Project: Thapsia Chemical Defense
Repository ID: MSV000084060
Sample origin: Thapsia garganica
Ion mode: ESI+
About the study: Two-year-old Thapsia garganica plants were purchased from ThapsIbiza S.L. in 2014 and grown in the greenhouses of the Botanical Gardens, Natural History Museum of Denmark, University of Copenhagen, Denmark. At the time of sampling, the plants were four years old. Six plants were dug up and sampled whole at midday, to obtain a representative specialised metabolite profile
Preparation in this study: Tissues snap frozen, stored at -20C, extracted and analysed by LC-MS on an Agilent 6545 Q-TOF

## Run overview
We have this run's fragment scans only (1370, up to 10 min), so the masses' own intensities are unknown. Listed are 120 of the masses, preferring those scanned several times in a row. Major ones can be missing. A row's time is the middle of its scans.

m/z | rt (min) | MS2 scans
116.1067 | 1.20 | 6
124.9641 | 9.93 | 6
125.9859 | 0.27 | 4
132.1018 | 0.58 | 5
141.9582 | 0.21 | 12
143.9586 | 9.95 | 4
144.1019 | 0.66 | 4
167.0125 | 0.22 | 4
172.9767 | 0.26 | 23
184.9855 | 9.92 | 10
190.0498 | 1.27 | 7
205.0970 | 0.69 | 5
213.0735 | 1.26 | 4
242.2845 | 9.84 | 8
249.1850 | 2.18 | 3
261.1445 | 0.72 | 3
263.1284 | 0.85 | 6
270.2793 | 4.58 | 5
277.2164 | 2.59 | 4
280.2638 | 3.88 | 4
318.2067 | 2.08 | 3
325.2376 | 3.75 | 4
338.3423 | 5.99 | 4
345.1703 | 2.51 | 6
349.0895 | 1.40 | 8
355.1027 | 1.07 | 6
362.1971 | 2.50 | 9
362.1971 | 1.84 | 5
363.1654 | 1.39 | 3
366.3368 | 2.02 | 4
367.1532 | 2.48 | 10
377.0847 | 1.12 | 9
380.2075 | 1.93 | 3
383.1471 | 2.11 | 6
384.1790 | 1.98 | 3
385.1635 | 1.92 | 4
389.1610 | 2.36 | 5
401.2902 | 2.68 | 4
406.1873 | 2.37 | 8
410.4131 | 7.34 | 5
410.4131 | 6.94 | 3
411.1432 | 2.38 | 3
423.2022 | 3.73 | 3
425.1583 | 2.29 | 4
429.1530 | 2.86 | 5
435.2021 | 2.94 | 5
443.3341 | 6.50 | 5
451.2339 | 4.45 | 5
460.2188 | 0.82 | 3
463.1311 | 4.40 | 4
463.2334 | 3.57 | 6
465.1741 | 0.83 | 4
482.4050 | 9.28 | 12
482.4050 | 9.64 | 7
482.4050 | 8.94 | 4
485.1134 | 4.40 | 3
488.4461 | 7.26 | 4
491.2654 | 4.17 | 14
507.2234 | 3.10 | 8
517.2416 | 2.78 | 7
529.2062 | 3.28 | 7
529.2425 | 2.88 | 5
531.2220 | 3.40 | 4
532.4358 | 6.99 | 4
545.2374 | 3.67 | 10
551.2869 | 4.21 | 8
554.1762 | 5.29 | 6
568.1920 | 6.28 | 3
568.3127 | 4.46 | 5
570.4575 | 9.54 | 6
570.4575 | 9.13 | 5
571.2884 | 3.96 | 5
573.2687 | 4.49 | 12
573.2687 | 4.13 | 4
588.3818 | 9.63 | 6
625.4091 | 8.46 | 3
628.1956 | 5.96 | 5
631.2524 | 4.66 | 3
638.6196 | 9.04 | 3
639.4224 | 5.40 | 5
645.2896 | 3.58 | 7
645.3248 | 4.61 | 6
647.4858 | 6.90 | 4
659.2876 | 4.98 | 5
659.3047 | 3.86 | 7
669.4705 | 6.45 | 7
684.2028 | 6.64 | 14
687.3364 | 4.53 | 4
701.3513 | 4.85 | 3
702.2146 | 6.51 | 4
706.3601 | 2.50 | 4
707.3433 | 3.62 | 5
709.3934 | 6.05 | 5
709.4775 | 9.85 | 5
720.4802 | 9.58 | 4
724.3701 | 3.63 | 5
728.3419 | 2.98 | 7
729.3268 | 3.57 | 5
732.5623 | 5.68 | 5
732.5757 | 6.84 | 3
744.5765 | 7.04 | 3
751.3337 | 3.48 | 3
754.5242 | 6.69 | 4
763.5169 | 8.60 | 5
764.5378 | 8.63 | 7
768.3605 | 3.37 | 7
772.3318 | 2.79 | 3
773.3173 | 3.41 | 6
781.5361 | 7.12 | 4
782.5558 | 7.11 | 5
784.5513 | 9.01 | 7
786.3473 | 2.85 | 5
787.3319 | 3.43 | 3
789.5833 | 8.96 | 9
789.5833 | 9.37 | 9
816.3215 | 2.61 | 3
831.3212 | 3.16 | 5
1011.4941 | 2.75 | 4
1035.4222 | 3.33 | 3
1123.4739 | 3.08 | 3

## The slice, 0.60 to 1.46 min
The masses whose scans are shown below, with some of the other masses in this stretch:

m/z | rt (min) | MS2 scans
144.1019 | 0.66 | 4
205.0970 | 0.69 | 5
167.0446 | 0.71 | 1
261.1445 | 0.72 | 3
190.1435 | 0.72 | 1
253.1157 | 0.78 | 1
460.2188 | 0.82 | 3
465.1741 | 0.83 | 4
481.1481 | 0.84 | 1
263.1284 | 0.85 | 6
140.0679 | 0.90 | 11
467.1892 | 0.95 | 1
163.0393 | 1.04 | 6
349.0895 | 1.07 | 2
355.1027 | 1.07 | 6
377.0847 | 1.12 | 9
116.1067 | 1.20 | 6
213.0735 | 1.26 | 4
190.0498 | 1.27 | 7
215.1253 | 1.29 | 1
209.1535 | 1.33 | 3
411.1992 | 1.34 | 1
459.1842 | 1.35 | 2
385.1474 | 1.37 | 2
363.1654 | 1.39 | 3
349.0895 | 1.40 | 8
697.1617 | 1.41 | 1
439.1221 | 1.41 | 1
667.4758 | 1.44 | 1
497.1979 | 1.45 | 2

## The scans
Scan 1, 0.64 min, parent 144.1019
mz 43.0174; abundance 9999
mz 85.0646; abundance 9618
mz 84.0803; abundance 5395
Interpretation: The ion is C7H14NO2+.
Assigned peaks:
  m/z 85.0646 C5H9O+
  m/z 84.0803 C5H10N+
  m/z 43.0174 C2H3O+

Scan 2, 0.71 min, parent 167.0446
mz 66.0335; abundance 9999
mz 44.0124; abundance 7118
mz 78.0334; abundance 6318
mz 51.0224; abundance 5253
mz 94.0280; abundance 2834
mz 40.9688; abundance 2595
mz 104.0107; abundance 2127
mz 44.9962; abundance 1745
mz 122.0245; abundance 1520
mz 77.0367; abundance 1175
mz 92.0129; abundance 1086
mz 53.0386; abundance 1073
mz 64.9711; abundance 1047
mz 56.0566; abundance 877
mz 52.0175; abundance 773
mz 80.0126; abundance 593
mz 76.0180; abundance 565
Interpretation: Likely formula C7H6N2O3 ([M+H]+, ion C7H7N2O3+). Class: Pyridines and derivatives.
Ranked candidates for C7H6N2O3 [M+H]+:
  6-carbamoylpyridine-2-carboxylic acid, NC(=O)c1cccc(C(=O)O)n1 24%
  2-carbamoylpyridine-4-carboxylic acid, NC(=O)c1cc(C(=O)O)ccn1 9%
  6-carbamoylpyridine-3-carboxylic acid, NC(=O)c1ccc(C(=O)O)cn1 4%
  something else 63%
Assigned peaks:
  m/z 122.0245 C6H4NO2+
  m/z 94.0280 C5H4NO+
  m/z 80.0126 C4H2NO+
  m/z 78.0334 C5H4N+
  m/z 66.0335 C4H4N+
  m/z 53.0386 C4H5+
  m/z 52.0175 C3H2N+
  m/z 51.0224 C4H3+
  m/z 44.9962 CHO2+
  m/z 44.0124 CH2NO+

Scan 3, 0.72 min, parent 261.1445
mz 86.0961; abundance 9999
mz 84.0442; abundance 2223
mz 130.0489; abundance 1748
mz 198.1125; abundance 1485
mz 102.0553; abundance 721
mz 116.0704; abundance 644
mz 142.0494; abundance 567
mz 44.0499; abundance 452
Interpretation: Level 3: C11H20N2O5 | [M+H]+ | gamma-Glutamylleucine or isomer | CC(C)CC(N=C(O)CCC(N)C(=O)O)C(=O)O.
Assigned peaks:
  m/z 198.1125 C10H16NO3+
  m/z 142.0494 C6H8NO3+
  m/z 130.0489 C5H8NO3+
  m/z 102.0553 C4H8NO2+
  m/z 86.0961 C5H12N+
  m/z 84.0442 C4H6NO+

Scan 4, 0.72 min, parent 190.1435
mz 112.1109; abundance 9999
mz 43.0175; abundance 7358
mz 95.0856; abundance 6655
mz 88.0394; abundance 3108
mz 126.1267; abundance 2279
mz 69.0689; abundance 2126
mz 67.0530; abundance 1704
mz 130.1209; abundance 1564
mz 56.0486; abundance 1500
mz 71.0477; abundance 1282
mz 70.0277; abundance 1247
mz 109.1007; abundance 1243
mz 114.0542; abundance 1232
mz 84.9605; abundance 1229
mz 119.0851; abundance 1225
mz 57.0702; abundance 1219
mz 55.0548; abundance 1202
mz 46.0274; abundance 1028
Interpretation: Likely formula C9H19NO3 ([M+H]+, ion C9H20NO3+).
Ranked candidates for C9H19NO3 [M+H]+:
  CCCCCC(O)C(N)CC(=O)O (in silico) 8%
  CCCCC(O)CC(N)CC(=O)O (in silico) 6%
  something else 86%
Assigned peaks:
  m/z 126.1267 C8H16N+
  m/z 119.0851 C9H11+
  m/z 112.1109 C7H14N+
  m/z 109.1007 C8H13+
  m/z 95.0856 C7H11+
  m/z 88.0394 C3H6NO2+
  m/z 70.0277 C3H4NO+
  m/z 69.0689 C5H9+
  m/z 67.0530 C5H7+
  m/z 57.0702 C4H9+
  m/z 56.0486 C3H6N+
  m/z 55.0548 C4H7+
  m/z 43.0175 C2H3O+

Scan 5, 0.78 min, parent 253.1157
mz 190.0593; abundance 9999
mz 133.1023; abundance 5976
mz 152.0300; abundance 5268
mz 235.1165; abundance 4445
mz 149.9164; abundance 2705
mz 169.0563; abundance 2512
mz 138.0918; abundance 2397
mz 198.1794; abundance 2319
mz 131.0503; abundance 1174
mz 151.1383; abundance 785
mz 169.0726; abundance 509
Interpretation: Ion formula probably C10H18N2NaO4+. Another ion of the same compound would help confirm this.

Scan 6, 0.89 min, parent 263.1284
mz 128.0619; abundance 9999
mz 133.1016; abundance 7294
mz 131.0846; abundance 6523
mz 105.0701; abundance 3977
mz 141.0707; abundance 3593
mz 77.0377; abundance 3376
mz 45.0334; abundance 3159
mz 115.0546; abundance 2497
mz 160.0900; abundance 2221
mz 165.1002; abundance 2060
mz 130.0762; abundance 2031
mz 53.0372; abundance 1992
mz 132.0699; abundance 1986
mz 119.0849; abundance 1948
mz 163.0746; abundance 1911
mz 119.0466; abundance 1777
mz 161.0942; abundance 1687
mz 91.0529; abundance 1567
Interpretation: Likely formula C15H18O4 ([M+H]+, ion C15H19O4+).
Assigned peaks:
  m/z 163.0746 C10H11O2+
  m/z 133.1016 C10H13+
  m/z 131.0846 C10H11+
  m/z 130.0762 C10H10+•
  m/z 128.0619 C10H8+•
  m/z 119.0849 C9H11+
  m/z 115.0546 C9H7+
  m/z 105.0701 C8H9+
  m/z 91.0529 C7H7+
  m/z 77.0377 C6H5+
  m/z 45.0334 C2H5O+

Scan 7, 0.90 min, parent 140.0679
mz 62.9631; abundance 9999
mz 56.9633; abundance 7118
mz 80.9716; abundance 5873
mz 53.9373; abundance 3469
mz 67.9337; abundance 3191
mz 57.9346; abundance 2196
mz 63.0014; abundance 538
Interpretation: Reads as inorganic or metal-containing ion. This scan alone may not settle the call.

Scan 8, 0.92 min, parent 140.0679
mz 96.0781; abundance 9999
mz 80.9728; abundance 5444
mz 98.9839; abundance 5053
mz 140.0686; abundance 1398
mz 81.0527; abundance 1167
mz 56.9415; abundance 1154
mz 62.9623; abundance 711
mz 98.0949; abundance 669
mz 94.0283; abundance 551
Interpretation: Ion formula probably C5H11NNaO2+. This scan alone may not settle the call. Much of the strong signal is not assigned to this ion.

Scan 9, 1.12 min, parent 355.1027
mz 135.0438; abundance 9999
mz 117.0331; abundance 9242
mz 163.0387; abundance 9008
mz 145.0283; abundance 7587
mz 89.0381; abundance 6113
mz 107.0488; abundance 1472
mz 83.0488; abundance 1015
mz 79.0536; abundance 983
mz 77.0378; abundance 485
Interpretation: Chlorogenic Acid, C16H18O9, [M+H]+, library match (level 2). SMILES O=C(C=Cc1ccc(O)c(O)c1)OC1CC(O)(C(=O)O)CC(O)C1O The isomer Cryptochlorogenic acid (O=C(C=Cc1ccc(O)c(O)c1)OC1C(O)CC(O)(C(=O)O)CC1O) fits about as well.
Assigned peaks:
  m/z 163.0387 C9H7O3+
  m/z 145.0283 C9H5O2+
  m/z 135.0438 C8H7O2+
  m/z 117.0331 C8H5O+
  m/z 107.0488 C7H7O+
  m/z 89.0381 C7H5+
  m/z 83.0488 C5H7O+
  m/z 79.0536 C6H7+
  m/z 77.0378 C6H5+

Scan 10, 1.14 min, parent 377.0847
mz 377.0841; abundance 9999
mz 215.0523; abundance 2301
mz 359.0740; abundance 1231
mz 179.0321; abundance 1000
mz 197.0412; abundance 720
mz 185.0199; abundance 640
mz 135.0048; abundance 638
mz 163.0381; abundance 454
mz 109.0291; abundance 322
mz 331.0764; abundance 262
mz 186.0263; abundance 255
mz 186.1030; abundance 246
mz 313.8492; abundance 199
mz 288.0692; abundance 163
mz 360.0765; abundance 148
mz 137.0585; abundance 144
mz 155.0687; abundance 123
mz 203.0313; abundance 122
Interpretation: Appears at about the same time as scan 9, and together they fit one molecule, C16H18O9, as [M+H]+ there and [M+Na]+ here. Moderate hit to Chlorogenic Acid, O=C(C=Cc1ccc(O)c(O)c1)OC1CC(O)(C(=O)O)CC(O)C1O; C16H18O9 as [M+Na]+. The formula is firmer than the structure.
Assigned peaks:
  m/z 377.0841 C16H18NaO9+ (precursor)
  m/z 359.0740 C16H16NaO8+
  m/z 331.0764 C15H16NaO7+
  m/z 215.0523 C7H12NaO6+
  m/z 203.0313 C9H8NaO4+
  m/z 197.0412 C7H10NaO5+
  m/z 185.0199 C9H6NaO3+
  m/z 163.0381 C9H7O3+
  m/z 135.0048 C5H4NaO3+

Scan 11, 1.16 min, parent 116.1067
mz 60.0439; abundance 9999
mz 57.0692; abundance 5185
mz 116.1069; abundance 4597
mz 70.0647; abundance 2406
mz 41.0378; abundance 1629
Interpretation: The ion is C6H14NO+.
Assigned peaks:
  m/z 116.1069 C6H14NO+ (precursor)
  m/z 70.0647 C4H8N+
  m/z 60.0439 C2H6NO+
  m/z 57.0692 C4H9+
  m/z 41.0378 C3H5+

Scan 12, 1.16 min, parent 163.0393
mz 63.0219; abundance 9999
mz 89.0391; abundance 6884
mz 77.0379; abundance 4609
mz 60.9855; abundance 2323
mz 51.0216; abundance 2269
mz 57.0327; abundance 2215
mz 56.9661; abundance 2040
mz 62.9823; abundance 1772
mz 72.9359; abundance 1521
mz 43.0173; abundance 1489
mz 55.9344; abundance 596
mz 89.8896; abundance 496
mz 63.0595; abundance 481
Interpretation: The ion is C9H7O3+. May be an in-source fragment.
Assigned peaks:
  m/z 89.0391 C7H5+
  m/z 77.0379 C6H5+
  m/z 63.0219 C5H3+
  m/z 51.0216 C4H3+
  m/z 43.0173 C2H3O+

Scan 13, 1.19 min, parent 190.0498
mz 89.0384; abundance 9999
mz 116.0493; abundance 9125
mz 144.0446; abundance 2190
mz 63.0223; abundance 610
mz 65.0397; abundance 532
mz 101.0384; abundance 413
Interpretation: [M+H]+ of Kynurenic acid (C10H7NO3); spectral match. O=C(O)c1cc(=O)c2ccccc2[nH]1. Class: Quinolines and derivatives.
Assigned peaks:
  m/z 144.0446 C9H6NO+
  m/z 116.0493 C8H6N+
  m/z 101.0384 C8H5+
  m/z 89.0384 C7H5+
  m/z 63.0223 C5H3+

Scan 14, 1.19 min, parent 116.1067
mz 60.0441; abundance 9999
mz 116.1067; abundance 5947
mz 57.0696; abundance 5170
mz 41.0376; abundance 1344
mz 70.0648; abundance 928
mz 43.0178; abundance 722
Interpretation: The ion is C6H14NO+.
Assigned peaks:
  m/z 116.1067 C6H14NO+ (precursor)
  m/z 70.0648 C4H8N+
  m/z 60.0441 C2H6NO+
  m/z 57.0696 C4H9+
  m/z 43.0178 C2H3O+
  m/z 41.0376 C3H5+

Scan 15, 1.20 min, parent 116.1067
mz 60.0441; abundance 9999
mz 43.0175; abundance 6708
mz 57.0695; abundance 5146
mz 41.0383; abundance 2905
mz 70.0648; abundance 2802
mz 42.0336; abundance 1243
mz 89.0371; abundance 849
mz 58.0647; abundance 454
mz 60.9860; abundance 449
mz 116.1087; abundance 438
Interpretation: The ion is C6H14NO+.
Assigned peaks:
  m/z 70.0648 C4H8N+
  m/z 60.0441 C2H6NO+
  m/z 58.0647 C3H8N+
  m/z 57.0695 C4H9+
  m/z 43.0175 C2H3O+
  m/z 42.0336 C2H4N+
  m/z 41.0383 C3H5+

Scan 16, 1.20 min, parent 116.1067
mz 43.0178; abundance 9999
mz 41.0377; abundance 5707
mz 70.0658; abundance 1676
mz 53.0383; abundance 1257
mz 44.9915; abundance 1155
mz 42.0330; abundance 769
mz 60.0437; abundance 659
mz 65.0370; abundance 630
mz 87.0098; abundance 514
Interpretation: The ion is C6H14NO+.
Assigned peaks:
  m/z 70.0658 C4H8N+
  m/z 60.0437 C2H6NO+
  m/z 53.0383 C4H5+
  m/z 43.0178 C2H3O+
  m/z 42.0330 C2H4N+
  m/z 41.0377 C3H5+

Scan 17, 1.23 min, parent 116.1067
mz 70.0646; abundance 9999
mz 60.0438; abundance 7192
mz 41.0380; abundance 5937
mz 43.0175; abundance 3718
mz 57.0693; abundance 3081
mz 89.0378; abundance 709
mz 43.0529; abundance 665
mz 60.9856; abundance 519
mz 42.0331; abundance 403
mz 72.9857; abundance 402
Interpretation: The ion is C6H14NO+.
Assigned peaks:
  m/z 70.0646 C4H8N+
  m/z 60.0438 C2H6NO+
  m/z 57.0693 C4H9+
  m/z 43.0529 C3H7+
  m/z 43.0175 C2H3O+
  m/z 42.0331 C2H4N+
  m/z 41.0380 C3H5+

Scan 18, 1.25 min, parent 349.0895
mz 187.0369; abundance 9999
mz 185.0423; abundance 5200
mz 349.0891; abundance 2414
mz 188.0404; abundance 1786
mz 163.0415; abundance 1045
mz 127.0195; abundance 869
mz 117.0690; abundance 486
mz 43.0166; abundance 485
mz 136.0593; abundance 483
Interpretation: Likely formula C15H18O8 ([M+Na]+, ion C15H18NaO8+).
Ranked candidates for C15H18O8 [M+Na]+:
  O=C(C=Cc1ccccc1O)OC1OC(CO)C(O)C(O)C1O 8%
  O=C(O)C=Cc1ccccc1OC1OC(CO)C(O)C(O)C1O 5%
  O=C(O)C=Cc1ccc(OC2OC(CO)C(O)C(O)C2O)cc1 5%
  Coumaroyl Hexoside, O=C(C=Cc1ccc(O)cc1)OC1OC(CO)C(O)C(O)C1O 5%
  something else 77%
Assigned peaks:
  m/z 349.0891 C15H18NaO8+ (precursor)
  m/z 187.0369 C9H8NaO3+
  m/z 185.0423 C6H10NaO5+
  m/z 117.0690 C9H9+
  m/z 43.0166 C2H3O+

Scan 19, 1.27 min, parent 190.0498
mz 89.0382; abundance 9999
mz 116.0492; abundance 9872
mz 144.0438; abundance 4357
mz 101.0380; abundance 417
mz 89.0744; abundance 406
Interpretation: Neutral formula C10H7NO3 ([M+H]+); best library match Kynurenic acid, SMILES O=C(O)c1cc(=O)c2ccccc2[nH]1.
Assigned peaks:
  m/z 144.0438 C9H6NO+
  m/z 116.0492 C8H6N+
  m/z 101.0380 C8H5+
  m/z 89.0382 C7H5+

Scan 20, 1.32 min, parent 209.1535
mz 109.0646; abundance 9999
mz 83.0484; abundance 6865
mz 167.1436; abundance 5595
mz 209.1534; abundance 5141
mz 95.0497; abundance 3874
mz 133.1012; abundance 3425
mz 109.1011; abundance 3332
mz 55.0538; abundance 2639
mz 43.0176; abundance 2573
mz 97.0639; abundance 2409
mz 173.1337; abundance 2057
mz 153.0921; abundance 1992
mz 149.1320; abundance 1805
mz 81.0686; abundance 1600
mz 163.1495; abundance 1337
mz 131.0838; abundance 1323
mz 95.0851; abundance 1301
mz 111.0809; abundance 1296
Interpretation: The ion is C13H21O2+.
Assigned peaks:
  m/z 209.1534 C13H21O2+ (precursor)
  m/z 167.1436 C11H19O+
  m/z 149.1320 C11H17+
  m/z 133.1012 C10H13+
  m/z 111.0809 C7H11O+
  m/z 109.1011 C8H13+
  m/z 109.0646 C7H9O+
  m/z 97.0639 C6H9O+
  m/z 95.0851 C7H11+
  m/z 95.0497 C6H7O+
  m/z 83.0484 C5H7O+
  m/z 81.0686 C6H9+
  m/z 55.0538 C4H7+
  m/z 43.0176 C2H3O+

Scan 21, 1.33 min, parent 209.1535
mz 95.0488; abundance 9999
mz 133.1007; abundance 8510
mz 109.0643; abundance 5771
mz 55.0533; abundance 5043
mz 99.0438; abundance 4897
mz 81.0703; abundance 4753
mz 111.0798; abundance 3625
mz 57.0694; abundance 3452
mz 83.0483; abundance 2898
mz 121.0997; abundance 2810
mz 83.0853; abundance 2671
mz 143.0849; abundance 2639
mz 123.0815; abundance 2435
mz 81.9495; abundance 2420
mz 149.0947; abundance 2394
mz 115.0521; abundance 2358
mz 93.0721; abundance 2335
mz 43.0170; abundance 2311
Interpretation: Likely formula C13H20O2 ([M+H]+, ion C13H21O2+).
Ranked candidates for C13H20O2 [M+H]+:
  CC(=O)C=CC12OC1(C)CCCC2(C)C 34%
  something else 66%
Assigned peaks:
  m/z 149.0947 C10H13O+
  m/z 143.0849 C11H11+
  m/z 133.1007 C10H13+
  m/z 121.0997 C9H13+
  m/z 111.0798 C7H11O+
  m/z 109.0643 C7H9O+
  m/z 99.0438 C5H7O2+
  m/z 95.0488 C6H7O+
  m/z 83.0853 C6H11+
  m/z 83.0483 C5H7O+
  m/z 81.0703 C6H9+
  m/z 57.0694 C4H9+
  m/z 55.0533 C4H7+
  m/z 43.0170 C2H3O+

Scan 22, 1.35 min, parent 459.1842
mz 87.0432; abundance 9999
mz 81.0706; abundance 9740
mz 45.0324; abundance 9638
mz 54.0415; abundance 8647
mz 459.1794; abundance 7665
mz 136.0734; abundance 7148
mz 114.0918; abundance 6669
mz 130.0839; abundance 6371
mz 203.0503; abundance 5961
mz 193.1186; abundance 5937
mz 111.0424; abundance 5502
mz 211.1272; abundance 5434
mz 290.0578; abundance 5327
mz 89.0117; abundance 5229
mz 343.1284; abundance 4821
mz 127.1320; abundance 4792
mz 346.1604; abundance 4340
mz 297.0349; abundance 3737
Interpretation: The ion is C19H32NaO11+. This scan alone may not settle the call.

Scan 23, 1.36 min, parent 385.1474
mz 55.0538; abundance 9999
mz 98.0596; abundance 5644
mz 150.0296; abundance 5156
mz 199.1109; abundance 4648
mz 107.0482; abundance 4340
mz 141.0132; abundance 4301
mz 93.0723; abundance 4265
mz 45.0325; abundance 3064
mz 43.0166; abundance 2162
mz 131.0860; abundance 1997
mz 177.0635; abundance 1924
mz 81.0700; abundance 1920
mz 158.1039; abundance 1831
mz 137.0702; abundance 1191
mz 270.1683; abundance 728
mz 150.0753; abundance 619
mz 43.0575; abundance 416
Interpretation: Likely formula C16H26O9 ([M+Na]+, ion C16H26NaO9+). Another ion of the same compound would help confirm this.
Assigned peaks:
  m/z 199.1109 C14H15O+
  m/z 150.0296 C8H6O3+•
  m/z 131.0860 C10H11+
  m/z 107.0482 C7H7O+
  m/z 81.0700 C6H9+
  m/z 55.0538 C4H7+
  m/z 45.0325 C2H5O+
  m/z 43.0166 C2H3O+

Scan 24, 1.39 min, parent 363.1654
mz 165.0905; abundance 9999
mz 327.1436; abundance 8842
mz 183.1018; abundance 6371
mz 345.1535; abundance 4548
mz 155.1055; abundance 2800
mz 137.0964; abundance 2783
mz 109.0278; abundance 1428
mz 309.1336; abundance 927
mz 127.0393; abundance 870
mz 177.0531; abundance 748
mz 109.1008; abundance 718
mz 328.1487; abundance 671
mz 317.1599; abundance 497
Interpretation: Appears at about the same time as scan 23, and together they fit one molecule, C16H26O9, as [M+Na]+ there and [M+H]+ here. That would make the ion C16H27O9+.
Assigned peaks:
  m/z 345.1535 C16H25O8+
  m/z 327.1436 C16H23O7+
  m/z 317.1599 C15H25O7+
  m/z 309.1336 C16H21O6+
  m/z 183.1018 C10H15O3+
  m/z 177.0531 C10H9O3+
  m/z 165.0905 C10H13O2+
  m/z 155.1055 C9H15O2+
  m/z 137.0964 C9H13O+
  m/z 127.0393 C6H7O3+
  m/z 109.1008 C8H13+
  m/z 109.0278 C6H5O2+

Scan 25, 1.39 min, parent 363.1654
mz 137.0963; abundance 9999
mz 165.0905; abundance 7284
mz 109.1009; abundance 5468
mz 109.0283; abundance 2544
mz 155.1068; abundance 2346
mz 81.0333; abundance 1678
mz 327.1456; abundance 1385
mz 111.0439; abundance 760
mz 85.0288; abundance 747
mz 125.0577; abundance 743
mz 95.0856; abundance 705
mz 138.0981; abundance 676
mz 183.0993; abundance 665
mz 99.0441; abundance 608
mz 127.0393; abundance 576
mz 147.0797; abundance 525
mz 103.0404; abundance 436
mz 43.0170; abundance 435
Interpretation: Comes out with scan 23, and the two masses fit one molecule, C16H26O9, as [M+Na]+ there and [M+H]+ here. So this ion is probably C16H27O9+.
Assigned peaks:
  m/z 165.0905 C10H13O2+
  m/z 155.1068 C9H15O2+
  m/z 147.0797 C10H11O+
  m/z 137.0963 C9H13O+
  m/z 127.0393 C6H7O3+
  m/z 111.0439 C6H7O2+
  m/z 109.1009 C8H13+
  m/z 109.0283 C6H5O2+
  m/z 99.0441 C5H7O2+
  m/z 95.0856 C7H11+
  m/z 85.0288 C4H5O2+
  m/z 81.0333 C5H5O+
  m/z 43.0170 C2H3O+

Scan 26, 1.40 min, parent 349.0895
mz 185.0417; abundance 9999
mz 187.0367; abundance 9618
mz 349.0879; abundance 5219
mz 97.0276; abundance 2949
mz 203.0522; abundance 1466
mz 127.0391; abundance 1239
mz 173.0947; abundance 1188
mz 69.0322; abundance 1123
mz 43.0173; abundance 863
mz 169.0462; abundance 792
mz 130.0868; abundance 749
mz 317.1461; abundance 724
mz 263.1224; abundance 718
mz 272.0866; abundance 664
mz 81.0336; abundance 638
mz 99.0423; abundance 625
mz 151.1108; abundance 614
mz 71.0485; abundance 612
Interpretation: Likely formula C15H18O8 ([M+Na]+, ion C15H18NaO8+).
Ranked candidates for C15H18O8 [M+Na]+:
  O=C(O)C(=Cc1ccccc1)OC1OC(CO)C(O)C(O)C1O 9%
  O=C(O)C=Cc1ccccc1OC1OC(CO)C(O)C(O)C1O 4%
  something else 87%
Assigned peaks:
  m/z 349.0879 C15H18NaO8+ (precursor)
  m/z 203.0522 C6H12NaO6+
  m/z 187.0367 C9H8NaO3+
  m/z 185.0417 C6H10NaO5+
  m/z 173.0947 C12H13O+
  m/z 169.0462 C6H10NaO4+
  m/z 151.1108 C10H15O+
  m/z 127.0391 C6H7O3+
  m/z 99.0423 C3H8NaO2+
  m/z 97.0276 C5H5O2+
  m/z 81.0336 C5H5O+
  m/z 71.0485 C4H7O+
  m/z 69.0322 C4H5O+
  m/z 43.0173 C2H3O+

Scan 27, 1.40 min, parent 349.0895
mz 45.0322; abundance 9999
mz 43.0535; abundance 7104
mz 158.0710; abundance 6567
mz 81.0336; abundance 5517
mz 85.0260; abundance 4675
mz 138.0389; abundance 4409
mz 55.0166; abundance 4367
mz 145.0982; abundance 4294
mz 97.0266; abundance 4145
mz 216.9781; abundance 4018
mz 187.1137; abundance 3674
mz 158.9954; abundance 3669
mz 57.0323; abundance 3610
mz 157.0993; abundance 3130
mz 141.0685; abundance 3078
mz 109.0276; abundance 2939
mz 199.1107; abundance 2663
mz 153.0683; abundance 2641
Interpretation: Small ions: 57.0323 C3H5O+, 55.0166 C3H3O+, 45.0322 C2H5O+, 43.0535 C3H7+.

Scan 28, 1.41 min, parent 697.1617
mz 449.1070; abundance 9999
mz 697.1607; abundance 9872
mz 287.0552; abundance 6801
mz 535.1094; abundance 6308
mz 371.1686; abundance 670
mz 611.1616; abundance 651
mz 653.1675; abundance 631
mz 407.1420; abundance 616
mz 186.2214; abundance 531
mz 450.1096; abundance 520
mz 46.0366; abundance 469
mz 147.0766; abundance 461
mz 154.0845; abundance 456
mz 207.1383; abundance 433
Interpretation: Likely formula C30H32O19 ([M+H]+, ion C30H33O19+).
Assigned peaks:
  m/z 697.1607 C30H33O19+ (precursor)
  m/z 653.1675 C29H33O17+
  m/z 611.1616 C27H31O16+
  m/z 535.1094 C24H23O14+
  m/z 449.1070 C21H21O11+
  m/z 371.1686 C18H27O8+
  m/z 287.0552 C15H11O6+
  m/z 207.1383 C13H19O2+

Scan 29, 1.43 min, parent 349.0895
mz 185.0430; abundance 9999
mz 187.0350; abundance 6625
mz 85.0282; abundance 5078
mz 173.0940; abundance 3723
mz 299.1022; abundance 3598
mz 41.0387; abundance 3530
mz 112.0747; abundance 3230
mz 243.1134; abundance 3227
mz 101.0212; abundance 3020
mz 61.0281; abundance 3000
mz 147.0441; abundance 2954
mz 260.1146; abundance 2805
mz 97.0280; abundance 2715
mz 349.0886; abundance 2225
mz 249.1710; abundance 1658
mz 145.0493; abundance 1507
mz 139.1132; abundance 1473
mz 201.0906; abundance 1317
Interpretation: Likely formula C15H18O8 ([M+Na]+, ion C15H18NaO8+).
Assigned peaks:
  m/z 349.0886 C15H18NaO8+ (precursor)
  m/z 201.0906 C13H13O2+
  m/z 187.0350 C9H8NaO3+
  m/z 185.0430 C8H9O5+
  m/z 173.0940 C10H14NaO+
  m/z 147.0441 C9H7O2+
  m/z 145.0493 C6H9O4+
  m/z 101.0212 C2H6NaO3+
  m/z 97.0280 C5H5O2+
  m/z 85.0282 C4H5O2+
  m/z 61.0281 C2H5O2+
  m/z 41.0387 C3H5+

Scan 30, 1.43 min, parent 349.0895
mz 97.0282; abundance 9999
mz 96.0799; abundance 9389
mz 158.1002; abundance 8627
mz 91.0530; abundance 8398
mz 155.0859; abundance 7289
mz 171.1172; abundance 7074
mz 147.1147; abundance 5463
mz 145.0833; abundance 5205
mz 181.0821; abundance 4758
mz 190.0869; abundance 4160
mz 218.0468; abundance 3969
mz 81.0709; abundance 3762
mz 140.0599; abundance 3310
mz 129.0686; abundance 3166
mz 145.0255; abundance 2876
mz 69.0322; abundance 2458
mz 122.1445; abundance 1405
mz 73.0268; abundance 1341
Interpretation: [M+Na]+ of C15H18O8; probably O=C(O)C=Cc1ccccc1OC1OC(CO)C(O)C(O)C1O or a near isomer. This scan alone may not settle the call.
Ranked candidates for C15H18O8 [M+Na]+:
  O=C(O)C=Cc1ccccc1OC1OC(CO)C(O)C(O)C1O 40%
  O=C(O)C(=Cc1ccccc1)OC1OC(CO)C(O)C(O)C1O 7%
  O=C(O)C=Cc1ccc(OC2OC(CO)C(O)C(O)C2O)cc1 5%
  Coumaroyl Hexoside, O=C(C=Cc1ccc(O)cc1)OC1OC(CO)C(O)C(O)C1O 3%
  O=C(C=Cc1ccccc1O)OC1OC(CO)C(O)C(O)C1O 3%
  something else 42%
Assigned peaks:
  m/z 181.0821 C8H14NaO3+
  m/z 155.0859 C12H11+
  m/z 145.0255 C7H6NaO2+
  m/z 129.0686 C10H9+
  m/z 97.0282 C5H5O2+
  m/z 91.0530 C7H7+
  m/z 81.0709 C6H9+
  m/z 69.0322 C4H5O+

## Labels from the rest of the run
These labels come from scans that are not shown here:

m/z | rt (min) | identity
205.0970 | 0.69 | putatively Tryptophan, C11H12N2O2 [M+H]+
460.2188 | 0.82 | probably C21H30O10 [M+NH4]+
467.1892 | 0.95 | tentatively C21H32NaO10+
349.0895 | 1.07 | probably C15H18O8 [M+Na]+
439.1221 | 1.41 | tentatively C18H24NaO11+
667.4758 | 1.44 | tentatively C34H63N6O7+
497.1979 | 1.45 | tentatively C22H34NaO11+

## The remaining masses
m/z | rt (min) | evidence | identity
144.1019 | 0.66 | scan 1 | C7H14NO2+
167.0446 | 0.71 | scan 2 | probably C7H6N2O3 [M+H]+
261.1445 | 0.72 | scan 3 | tentatively gamma-Glutamylleucine or an isomer, C11H20N2O5 [M+H]+
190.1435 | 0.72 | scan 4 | probably C9H19NO3 [M+H]+
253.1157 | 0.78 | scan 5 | tentatively C10H18N2NaO4+
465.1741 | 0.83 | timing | probably [M+Na]+ of the molecule that gives 460.2188 (C21H30O10)
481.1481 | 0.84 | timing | probably [M+K]+ of the molecule that gives 460.2188 (C21H30O10)
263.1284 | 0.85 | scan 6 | probably C15H18O4 [M+H]+
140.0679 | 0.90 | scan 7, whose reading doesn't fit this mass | unlabelled
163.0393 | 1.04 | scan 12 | C9H7O3+
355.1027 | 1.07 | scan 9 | putatively Chlorogenic Acid or an isomer, C16H18O9 [M+H]+
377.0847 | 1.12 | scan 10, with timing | probably [M+Na]+ of the molecule that gives 355.1027 (putatively Chlorogenic Acid or an isomer)
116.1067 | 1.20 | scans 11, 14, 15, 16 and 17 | C6H14NO+
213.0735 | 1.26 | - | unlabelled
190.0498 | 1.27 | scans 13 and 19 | putatively Kynurenic acid, C10H7NO3 [M+H]+
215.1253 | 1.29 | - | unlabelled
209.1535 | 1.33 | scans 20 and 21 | probably C13H20O2 [M+H]+
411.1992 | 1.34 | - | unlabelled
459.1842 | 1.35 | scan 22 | probably C19H32NaO11+
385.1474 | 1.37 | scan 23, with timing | probably [M+Na]+ of the molecule that gives 363.1654 (C16H26O9)
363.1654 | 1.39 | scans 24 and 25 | probably C16H26O9 [M+H]+
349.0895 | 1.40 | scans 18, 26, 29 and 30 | likely O=C(O)C=Cc1ccccc1OC1OC(CO)C(O)C(O)C1O or an isomer, C15H18O8 [M+Na]+
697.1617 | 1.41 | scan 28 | probably C30H32O19 [M+H]+

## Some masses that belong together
- At 0.82 min, 3 masses probably come from one molecule, C21H30O10: 460.2188 [M+NH4]+, 465.1741 [M+Na]+ and 481.1481 [M+K]+.
- At 1.07 min, 2 masses probably come from one molecule, putatively Chlorogenic Acid or an isomer (C16H18O9): 355.1027 [M+H]+ and 377.0847 [M+Na]+.
- At 1.39 min, 2 masses probably come from one molecule, C16H26O9: 363.1654 [M+H]+ and 385.1474 [M+Na]+.